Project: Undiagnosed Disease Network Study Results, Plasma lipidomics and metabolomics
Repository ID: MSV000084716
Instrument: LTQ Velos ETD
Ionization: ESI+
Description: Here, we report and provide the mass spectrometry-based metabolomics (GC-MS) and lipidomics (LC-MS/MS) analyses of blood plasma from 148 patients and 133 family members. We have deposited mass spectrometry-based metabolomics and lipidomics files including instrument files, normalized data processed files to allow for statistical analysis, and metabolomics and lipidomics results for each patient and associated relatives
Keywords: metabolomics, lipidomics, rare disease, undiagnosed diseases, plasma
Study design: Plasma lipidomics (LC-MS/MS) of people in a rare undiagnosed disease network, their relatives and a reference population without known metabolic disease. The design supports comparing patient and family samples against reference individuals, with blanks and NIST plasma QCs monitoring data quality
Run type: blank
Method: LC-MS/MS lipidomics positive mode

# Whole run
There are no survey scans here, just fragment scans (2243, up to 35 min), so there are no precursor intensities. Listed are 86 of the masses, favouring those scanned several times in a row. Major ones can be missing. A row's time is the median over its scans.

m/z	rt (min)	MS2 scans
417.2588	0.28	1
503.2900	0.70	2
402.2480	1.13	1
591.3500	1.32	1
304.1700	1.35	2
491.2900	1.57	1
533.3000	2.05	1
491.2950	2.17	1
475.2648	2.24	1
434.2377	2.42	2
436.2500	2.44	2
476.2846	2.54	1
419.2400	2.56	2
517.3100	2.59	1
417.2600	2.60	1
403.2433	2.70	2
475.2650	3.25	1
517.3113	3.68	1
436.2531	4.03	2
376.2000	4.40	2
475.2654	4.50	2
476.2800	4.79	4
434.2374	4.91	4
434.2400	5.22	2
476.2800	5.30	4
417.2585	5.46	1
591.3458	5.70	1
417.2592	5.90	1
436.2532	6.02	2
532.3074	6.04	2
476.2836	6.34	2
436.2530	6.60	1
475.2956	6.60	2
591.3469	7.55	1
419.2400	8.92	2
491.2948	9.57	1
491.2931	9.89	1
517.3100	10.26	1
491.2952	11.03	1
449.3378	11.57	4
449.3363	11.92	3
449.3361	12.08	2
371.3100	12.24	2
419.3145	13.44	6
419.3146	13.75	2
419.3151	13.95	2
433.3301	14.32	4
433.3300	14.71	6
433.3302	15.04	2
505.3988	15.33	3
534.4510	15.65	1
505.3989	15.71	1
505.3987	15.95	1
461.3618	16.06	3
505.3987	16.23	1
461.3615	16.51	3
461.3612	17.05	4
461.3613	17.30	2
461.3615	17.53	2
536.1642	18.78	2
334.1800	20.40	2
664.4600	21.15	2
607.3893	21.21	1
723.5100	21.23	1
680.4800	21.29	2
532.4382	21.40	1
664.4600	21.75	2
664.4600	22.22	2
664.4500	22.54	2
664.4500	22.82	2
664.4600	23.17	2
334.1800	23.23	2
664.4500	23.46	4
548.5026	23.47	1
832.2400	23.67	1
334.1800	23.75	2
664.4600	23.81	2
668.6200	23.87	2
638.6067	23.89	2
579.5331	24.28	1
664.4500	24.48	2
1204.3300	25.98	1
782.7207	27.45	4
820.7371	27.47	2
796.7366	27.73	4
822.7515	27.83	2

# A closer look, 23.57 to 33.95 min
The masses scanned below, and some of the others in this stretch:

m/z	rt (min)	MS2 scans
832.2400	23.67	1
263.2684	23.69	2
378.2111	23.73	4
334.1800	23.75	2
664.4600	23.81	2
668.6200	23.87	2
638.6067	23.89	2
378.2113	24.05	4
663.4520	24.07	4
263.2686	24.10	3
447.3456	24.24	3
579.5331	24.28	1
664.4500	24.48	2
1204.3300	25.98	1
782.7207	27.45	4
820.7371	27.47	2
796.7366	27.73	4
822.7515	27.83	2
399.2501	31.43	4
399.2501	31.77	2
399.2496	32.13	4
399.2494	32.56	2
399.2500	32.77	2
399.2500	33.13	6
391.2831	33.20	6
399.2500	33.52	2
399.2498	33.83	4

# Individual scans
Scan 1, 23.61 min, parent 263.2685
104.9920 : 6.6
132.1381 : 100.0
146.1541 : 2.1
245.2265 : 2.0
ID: Best ion formula, uncertain: C14H35N2O2+.
Peak assignments: 132.1381 = C7H18NO+

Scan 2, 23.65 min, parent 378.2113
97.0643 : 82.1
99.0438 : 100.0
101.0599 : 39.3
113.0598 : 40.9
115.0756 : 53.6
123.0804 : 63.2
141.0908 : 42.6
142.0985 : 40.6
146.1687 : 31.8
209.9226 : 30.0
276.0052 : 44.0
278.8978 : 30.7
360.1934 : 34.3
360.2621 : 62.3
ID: Best ion formula, uncertain: C17H32NO8+. This scan alone may not settle the call.
Peak assignments: 141.0908 = C8H13O2+; 123.0804 = C8H11O+; 115.0756 = C6H11O2+; 113.0598 = C6H9O2+; 101.0599 = C5H9O2+; 99.0438 = C5H7O2+; 97.0643 = C6H9O+

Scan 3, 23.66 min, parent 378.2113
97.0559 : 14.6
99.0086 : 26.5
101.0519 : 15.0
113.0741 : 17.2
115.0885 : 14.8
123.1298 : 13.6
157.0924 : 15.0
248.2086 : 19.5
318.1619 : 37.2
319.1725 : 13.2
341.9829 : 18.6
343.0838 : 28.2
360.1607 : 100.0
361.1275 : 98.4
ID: Best ion formula, uncertain: C17H32NO8+. This scan alone may not settle the call.

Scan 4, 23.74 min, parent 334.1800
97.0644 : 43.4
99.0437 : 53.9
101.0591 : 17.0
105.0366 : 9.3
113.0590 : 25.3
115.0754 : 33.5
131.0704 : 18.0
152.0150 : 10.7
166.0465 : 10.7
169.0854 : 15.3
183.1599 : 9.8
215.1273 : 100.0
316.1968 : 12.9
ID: Tentative formulas, best first: C14H28N3O4S+, score 0.33.

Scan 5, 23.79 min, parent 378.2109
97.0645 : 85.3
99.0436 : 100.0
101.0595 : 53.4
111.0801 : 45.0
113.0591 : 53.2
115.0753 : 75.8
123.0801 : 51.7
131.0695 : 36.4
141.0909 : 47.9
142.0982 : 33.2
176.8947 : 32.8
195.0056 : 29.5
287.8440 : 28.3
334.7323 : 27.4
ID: Best ion formula, uncertain: C17H32NO8+. This scan alone may not settle the call.
Peak assignments: 141.0909 = C8H13O2+; 131.0695 = C6H11O3+; 123.0801 = C8H11O+; 115.0753 = C6H11O2+; 113.0591 = C6H9O2+; 111.0801 = C7H11O+; 101.0595 = C5H9O2+; 99.0436 = C5H7O2+; 97.0645 = C6H9O+

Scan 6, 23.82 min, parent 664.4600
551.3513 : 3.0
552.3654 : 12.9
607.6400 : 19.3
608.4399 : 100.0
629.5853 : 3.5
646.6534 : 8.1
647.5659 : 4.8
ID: Tentative formulas, best first: C34H66NO11+, score 0.12.

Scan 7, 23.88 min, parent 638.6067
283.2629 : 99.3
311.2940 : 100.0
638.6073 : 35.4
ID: Best ion formula, uncertain: C40H80NO4+.
Peak assignments: 638.6073 = C40H80NO4+ (precursor); 311.2940 = C20H39O2+; 283.2629 = C18H35O2+

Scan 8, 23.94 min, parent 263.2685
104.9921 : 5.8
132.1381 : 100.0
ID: Best ion formula, uncertain: C14H35N2O2+.
Peak assignments: 132.1381 = C7H18NO+

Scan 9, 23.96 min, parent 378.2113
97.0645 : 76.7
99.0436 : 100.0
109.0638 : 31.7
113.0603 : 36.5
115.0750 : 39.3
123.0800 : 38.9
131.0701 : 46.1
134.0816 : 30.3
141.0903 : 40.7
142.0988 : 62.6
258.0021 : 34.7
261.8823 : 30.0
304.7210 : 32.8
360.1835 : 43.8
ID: Best ion formula, uncertain: C17H32NO8+. This scan alone may not settle the call.
Peak assignments: 141.0903 = C8H13O2+; 134.0816 = C5H12NO3+; 131.0701 = C6H11O3+; 123.0800 = C8H11O+; 115.0750 = C6H11O2+; 113.0603 = C6H9O2+; 109.0638 = C7H9O+; 99.0436 = C5H7O2+; 97.0645 = C6H9O+

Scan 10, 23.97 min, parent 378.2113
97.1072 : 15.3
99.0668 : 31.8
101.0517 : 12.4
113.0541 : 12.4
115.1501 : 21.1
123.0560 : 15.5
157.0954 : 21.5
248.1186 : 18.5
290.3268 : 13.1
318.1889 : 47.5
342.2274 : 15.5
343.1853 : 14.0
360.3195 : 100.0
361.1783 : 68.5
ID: Best ion formula, uncertain: C17H32NO8+. This scan alone may not settle the call.

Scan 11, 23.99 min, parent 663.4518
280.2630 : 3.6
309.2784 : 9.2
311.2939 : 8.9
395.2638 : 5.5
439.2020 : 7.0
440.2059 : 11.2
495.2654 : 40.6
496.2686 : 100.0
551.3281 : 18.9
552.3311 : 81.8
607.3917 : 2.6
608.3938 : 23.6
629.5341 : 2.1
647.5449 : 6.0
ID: [M+H]+ of C42H63O4P, probably Tris(2,4-di-tert-butylphenyl)phosphate, CC(C)(C)c1ccc(OP(=O)(Oc2ccc(C(C)(C)C)cc2C(C)(C)C)Oc2ccc(C(C)(C)C)cc2C(C)(C)C)c(C(C)(C)C)c1.

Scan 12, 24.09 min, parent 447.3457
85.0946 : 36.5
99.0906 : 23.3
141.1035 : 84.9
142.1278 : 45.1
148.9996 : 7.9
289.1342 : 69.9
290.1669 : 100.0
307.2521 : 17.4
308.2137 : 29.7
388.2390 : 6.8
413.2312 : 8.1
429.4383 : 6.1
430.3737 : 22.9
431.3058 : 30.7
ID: Best ion formula, uncertain: C28H47O4+. This scan alone may not settle the call. Some main peaks are unassigned, so the spectrum may be mixed.

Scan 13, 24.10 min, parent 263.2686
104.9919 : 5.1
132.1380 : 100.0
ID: Best ion formula, uncertain: C14H35N2O2+.
Peak assignments: 132.1380 = C7H18NO+

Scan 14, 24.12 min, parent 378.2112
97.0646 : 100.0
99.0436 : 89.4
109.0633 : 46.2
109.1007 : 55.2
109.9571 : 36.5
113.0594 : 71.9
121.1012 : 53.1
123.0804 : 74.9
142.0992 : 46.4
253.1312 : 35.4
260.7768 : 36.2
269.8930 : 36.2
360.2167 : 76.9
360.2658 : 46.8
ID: Best ion formula, uncertain: C17H32NO8+. The call may need more than this one scan.
Peak assignments: 123.0804 = C8H11O+; 121.1012 = C9H13+; 113.0594 = C6H9O2+; 109.1007 = C8H13+; 99.0436 = C5H7O2+; 97.0646 = C6H9O+

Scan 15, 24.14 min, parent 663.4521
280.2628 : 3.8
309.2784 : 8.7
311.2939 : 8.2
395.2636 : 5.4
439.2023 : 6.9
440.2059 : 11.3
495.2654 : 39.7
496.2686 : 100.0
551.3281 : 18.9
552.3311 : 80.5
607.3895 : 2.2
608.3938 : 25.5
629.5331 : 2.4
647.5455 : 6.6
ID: [M+H]+ of C42H63O4P, probably Tris(2,4-di-tert-butylphenyl)phosphate, CC(C)(C)c1ccc(OP(=O)(Oc2ccc(C(C)(C)C)cc2C(C)(C)C)Oc2ccc(C(C)(C)C)cc2C(C)(C)C)c(C(C)(C)C)c1.

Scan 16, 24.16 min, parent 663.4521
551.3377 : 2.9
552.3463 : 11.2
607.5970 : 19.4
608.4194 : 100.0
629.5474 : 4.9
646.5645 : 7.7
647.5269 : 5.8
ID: Best ion formula, uncertain: C42H64O4P+. This scan alone may not settle the call.

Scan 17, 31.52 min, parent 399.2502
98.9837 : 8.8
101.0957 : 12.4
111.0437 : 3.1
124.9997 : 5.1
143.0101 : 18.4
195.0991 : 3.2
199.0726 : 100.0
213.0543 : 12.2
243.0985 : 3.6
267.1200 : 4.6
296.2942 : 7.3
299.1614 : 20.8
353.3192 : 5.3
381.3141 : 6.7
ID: Formula C18H39O7P, ion [M+H]+. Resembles Tri(butoxyethyl)phosphate (CCCCOCCOP(=O)(OCCOCCCC)OCCOCCCC) but not peak for peak; possibly an isomer.
Peak assignments: 299.1614 = C12H28O6P+; 243.0985 = C8H20O6P+; 199.0726 = C6H16O5P+; 143.0101 = C2H8O5P+; 124.9997 = C2H6O4P+; 101.0957 = C6H13O+; 98.9837 = H4O4P+

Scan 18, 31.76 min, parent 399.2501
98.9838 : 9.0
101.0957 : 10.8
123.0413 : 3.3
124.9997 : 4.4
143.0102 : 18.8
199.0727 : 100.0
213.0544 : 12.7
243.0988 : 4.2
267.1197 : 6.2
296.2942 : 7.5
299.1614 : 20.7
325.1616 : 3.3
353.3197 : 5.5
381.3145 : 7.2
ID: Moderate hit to Tri(butoxyethyl)phosphate, C(CCC)OCCOP(=O)(OCCOCCCC)OCCOCCCC; C18H39O7P as [M+H]+. The formula is firmer than the structure.
Peak assignments: 299.1614 = C12H28O6P+; 243.0988 = C8H20O6P+; 199.0727 = C6H16O5P+; 143.0102 = C2H8O5P+; 124.9997 = C2H6O4P+; 101.0957 = C6H13O+; 98.9838 = H4O4P+

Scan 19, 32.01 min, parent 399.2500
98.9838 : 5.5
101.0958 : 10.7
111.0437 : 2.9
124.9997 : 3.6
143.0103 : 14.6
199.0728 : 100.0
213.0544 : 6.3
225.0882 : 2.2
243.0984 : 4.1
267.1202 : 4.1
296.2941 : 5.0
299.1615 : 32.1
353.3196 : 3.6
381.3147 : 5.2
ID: Tentative: Tri(butoxyethyl)phosphate (C18H39O7P, [M+H]+), CCCCOCCOP(=O)(OCCOCCCC)OCCOCCCC, or a close isomer.
Peak assignments: 299.1615 = C12H28O6P+; 243.0984 = C8H20O6P+; 225.0882 = C8H18O5P+; 199.0728 = C6H16O5P+; 143.0103 = C2H8O5P+; 124.9997 = C2H6O4P+; 101.0958 = C6H13O+; 98.9838 = H4O4P+

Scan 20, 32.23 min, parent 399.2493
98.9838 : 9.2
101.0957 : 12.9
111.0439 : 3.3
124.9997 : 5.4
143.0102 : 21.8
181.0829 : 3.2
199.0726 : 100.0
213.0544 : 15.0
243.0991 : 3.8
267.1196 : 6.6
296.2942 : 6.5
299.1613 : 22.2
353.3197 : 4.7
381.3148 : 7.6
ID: Level 3: C18H39O7P | [M+H]+ | Tri(butoxyethyl)phosphate or isomer | CCCCOCCOP(=O)(OCCOCCCC)OCCOCCCC.
Peak assignments: 299.1613 = C12H28O6P+; 243.0991 = C8H20O6P+; 199.0726 = C6H16O5P+; 143.0102 = C2H8O5P+; 124.9997 = C2H6O4P+; 101.0957 = C6H13O+; 98.9838 = H4O4P+

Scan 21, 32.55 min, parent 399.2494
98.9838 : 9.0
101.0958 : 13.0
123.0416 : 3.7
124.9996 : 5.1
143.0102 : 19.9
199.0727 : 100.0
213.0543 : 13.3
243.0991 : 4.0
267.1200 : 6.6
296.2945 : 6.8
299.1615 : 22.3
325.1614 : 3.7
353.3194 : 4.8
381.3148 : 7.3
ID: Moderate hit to Tri(butoxyethyl)phosphate, CCCCOCCOP(=O)(OCCOCCCC)OCCOCCCC; C18H39O7P as [M+H]+. The formula is firmer than the structure.
Peak assignments: 299.1615 = C12H28O6P+; 243.0991 = C8H20O6P+; 199.0727 = C6H16O5P+; 143.0102 = C2H8O5P+; 124.9996 = C2H6O4P+; 101.0958 = C6H13O+; 98.9838 = H4O4P+

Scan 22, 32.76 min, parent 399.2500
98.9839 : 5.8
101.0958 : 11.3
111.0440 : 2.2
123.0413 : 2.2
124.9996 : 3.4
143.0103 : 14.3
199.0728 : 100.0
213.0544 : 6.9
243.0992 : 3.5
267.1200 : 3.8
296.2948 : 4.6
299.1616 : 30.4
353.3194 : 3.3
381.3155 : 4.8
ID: Level 3: C18H39O7P | [M+H]+ | Tri(butoxyethyl)phosphate or isomer | C(C)CCOCCOP(=O)(OCCOCCCC)OCCOCCCC.
Peak assignments: 299.1616 = C12H28O6P+; 243.0992 = C8H20O6P+; 199.0728 = C6H16O5P+; 143.0103 = C2H8O5P+; 124.9996 = C2H6O4P+; 101.0958 = C6H13O+; 98.9839 = H4O4P+

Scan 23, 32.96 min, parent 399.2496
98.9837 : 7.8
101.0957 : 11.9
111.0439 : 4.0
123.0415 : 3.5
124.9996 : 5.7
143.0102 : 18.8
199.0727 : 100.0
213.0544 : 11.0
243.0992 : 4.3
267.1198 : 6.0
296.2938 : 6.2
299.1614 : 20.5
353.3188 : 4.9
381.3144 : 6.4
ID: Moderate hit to Tri(butoxyethyl)phosphate, C(CC)COCCOP(=O)(OCCOCCCC)OCCOCCCC; C18H39O7P as [M+H]+. The formula is firmer than the structure.
Peak assignments: 299.1614 = C12H28O6P+; 243.0992 = C8H20O6P+; 199.0727 = C6H16O5P+; 143.0102 = C2H8O5P+; 124.9996 = C2H6O4P+; 101.0957 = C6H13O+; 98.9837 = H4O4P+

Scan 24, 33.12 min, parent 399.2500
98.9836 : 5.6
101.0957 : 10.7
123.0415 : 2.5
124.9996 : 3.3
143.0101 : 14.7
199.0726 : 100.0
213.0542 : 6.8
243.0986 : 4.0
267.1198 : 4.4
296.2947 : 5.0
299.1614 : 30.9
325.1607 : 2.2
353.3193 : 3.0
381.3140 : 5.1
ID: Formula C18H39O7P, ion [M+H]+. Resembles Tri(butoxyethyl)phosphate (CCCCOCCOP(=O)(OCCOCCCC)OCCOCCCC) but not peak for peak; possibly an isomer.
Peak assignments: 299.1614 = C12H28O6P+; 243.0986 = C8H20O6P+; 199.0726 = C6H16O5P+; 143.0101 = C2H8O5P+; 124.9996 = C2H6O4P+; 101.0957 = C6H13O+; 98.9836 = H4O4P+

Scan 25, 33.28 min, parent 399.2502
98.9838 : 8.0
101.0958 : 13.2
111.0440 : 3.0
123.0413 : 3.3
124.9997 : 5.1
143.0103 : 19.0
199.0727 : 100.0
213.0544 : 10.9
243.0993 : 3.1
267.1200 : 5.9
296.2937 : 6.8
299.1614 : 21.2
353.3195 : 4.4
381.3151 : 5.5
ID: Formula C18H39O7P, ion [M+H]+. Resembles Tri(butoxyethyl)phosphate (CCCCOCCOP(=O)(OCCOCCCC)OCCOCCCC) but not peak for peak; possibly an isomer.
Peak assignments: 299.1614 = C12H28O6P+; 243.0993 = C8H20O6P+; 199.0727 = C6H16O5P+; 143.0103 = C2H8O5P+; 124.9997 = C2H6O4P+; 101.0958 = C6H13O+; 98.9838 = H4O4P+

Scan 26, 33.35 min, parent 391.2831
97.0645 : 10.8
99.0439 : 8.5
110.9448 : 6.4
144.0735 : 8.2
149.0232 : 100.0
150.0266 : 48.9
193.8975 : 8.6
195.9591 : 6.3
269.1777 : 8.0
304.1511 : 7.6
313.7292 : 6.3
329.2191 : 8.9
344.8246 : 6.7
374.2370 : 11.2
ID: The ion is C24H39O4+. Class: Benzene and substituted derivatives.
Ranked candidates for C24H38O4 [M+H]+: Dioctyl Phthalate, CCCCCCCCOC(=O)c1ccccc1C(=O)OCCCCCCCC 0.05; Di-n-2-propylpentylphthalate, CCCC(CCC)COC(=O)c1ccccc1C(=O)OCC(CCC)CCC 0.04; Diisooctyl phthalate, CC(C)CCCCCOC(=O)c1ccccc1C(=O)OCCCCCC(C)C 0.04; other 0.87
Peak assignments: 149.0232 = C8H5O3+; 99.0439 = C5H7O2+; 97.0645 = C6H9O+

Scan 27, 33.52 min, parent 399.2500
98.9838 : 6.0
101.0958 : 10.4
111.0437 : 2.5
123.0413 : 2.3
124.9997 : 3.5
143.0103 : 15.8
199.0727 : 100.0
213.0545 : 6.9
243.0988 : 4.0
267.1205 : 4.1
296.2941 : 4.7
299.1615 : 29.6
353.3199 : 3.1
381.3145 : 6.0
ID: Formula C18H39O7P, ion [M+H]+. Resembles Tri(butoxyethyl)phosphate (CCCCOCCOP(=O)(OCCOCCCC)OCCOCCCC) but not peak for peak; possibly an isomer.
Peak assignments: 299.1615 = C12H28O6P+; 243.0988 = C8H20O6P+; 199.0727 = C6H16O5P+; 143.0103 = C2H8O5P+; 124.9997 = C2H6O4P+; 101.0958 = C6H13O+; 98.9838 = H4O4P+

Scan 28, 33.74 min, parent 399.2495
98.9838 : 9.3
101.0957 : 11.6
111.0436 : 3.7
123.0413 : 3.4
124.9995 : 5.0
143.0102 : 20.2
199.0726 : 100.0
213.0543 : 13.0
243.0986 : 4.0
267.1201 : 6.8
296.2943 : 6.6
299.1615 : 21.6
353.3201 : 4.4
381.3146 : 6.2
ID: Formula C18H39O7P, ion [M+H]+. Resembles Tri(butoxyethyl)phosphate (CCCCOCCOP(=O)(OCCOCCCC)OCCOCCCC) but not peak for peak; possibly an isomer.
Peak assignments: 299.1615 = C12H28O6P+; 243.0986 = C8H20O6P+; 199.0726 = C6H16O5P+; 143.0102 = C2H8O5P+; 124.9995 = C2H6O4P+; 101.0957 = C6H13O+; 98.9838 = H4O4P+

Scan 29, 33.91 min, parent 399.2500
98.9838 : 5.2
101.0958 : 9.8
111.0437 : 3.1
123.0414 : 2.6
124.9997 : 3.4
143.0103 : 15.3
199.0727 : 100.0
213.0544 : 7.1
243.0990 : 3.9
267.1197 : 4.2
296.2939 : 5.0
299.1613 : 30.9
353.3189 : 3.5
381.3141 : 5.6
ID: [M+H]+ of C18H39O7P. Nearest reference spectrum Tri(butoxyethyl)phosphate, CCCCOCCOP(=O)(OCCOCCCC)OCCOCCCC; the fit is partial, so an isomer is as likely.
Peak assignments: 299.1613 = C12H28O6P+; 243.0990 = C8H20O6P+; 199.0727 = C6H16O5P+; 143.0103 = C2H8O5P+; 124.9997 = C2H6O4P+; 101.0958 = C6H13O+; 98.9838 = H4O4P+

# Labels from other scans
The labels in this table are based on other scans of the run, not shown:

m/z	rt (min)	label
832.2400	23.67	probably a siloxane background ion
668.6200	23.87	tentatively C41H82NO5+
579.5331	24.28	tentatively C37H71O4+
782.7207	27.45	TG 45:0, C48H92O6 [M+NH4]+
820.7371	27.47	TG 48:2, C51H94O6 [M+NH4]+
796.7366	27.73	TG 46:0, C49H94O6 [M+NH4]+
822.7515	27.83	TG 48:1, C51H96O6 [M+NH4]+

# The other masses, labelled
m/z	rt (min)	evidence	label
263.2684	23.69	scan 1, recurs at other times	tentatively C14H35N2O2+ (perhaps background, or a peak's tail)
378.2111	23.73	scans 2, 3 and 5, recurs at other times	tentatively C17H32NO8+ (perhaps background, or a peak's tail)
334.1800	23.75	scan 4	unassigned
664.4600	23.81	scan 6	unassigned
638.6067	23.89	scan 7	tentatively C40H80NO4+
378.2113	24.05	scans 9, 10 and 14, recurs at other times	tentatively C17H32NO8+ (perhaps background, or a peak's tail)
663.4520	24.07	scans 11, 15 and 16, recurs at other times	likely Tris(2,4-di-tert-butylphenyl)phosphate, C42H63O4P [M+H]+, usually a lab contaminant (perhaps background, or a peak's tail)
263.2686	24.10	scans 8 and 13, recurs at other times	tentatively C14H35N2O2+ (perhaps background, or a peak's tail)
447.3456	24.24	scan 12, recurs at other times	tentatively C28H47O4+ (the spectrum may be mixed) (perhaps background, or a peak's tail)
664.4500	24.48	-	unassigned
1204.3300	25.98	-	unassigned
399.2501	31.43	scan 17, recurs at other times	tentatively Tri(butoxyethyl)phosphate or an isomer, C18H39O7P [M+H]+, usually a lab contaminant (perhaps background, or a peak's tail)
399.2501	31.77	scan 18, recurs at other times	tentatively Tri(butoxyethyl)phosphate or an isomer, C18H39O7P [M+H]+, usually a lab contaminant (perhaps background, or a peak's tail)
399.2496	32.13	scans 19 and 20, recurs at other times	tentatively Tri(butoxyethyl)phosphate or an isomer, C18H39O7P [M+H]+, usually a lab contaminant (perhaps background, or a peak's tail)
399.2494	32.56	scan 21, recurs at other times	tentatively Tri(butoxyethyl)phosphate or an isomer, C18H39O7P [M+H]+, usually a lab contaminant (perhaps background, or a peak's tail)
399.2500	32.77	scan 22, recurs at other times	tentatively Tri(butoxyethyl)phosphate or an isomer, C18H39O7P [M+H]+, usually a lab contaminant (perhaps background, or a peak's tail)
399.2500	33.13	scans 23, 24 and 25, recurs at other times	tentatively Tri(butoxyethyl)phosphate or an isomer, C18H39O7P [M+H]+, usually a lab contaminant (perhaps background, or a peak's tail)
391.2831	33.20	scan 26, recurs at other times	C24H39O4+ (perhaps background, or a peak's tail)
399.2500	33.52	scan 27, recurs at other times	tentatively Tri(butoxyethyl)phosphate or an isomer, C18H39O7P [M+H]+, usually a lab contaminant (perhaps background, or a peak's tail)
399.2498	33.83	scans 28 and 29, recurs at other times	tentatively Tri(butoxyethyl)phosphate or an isomer, C18H39O7P [M+H]+, usually a lab contaminant (perhaps background, or a peak's tail)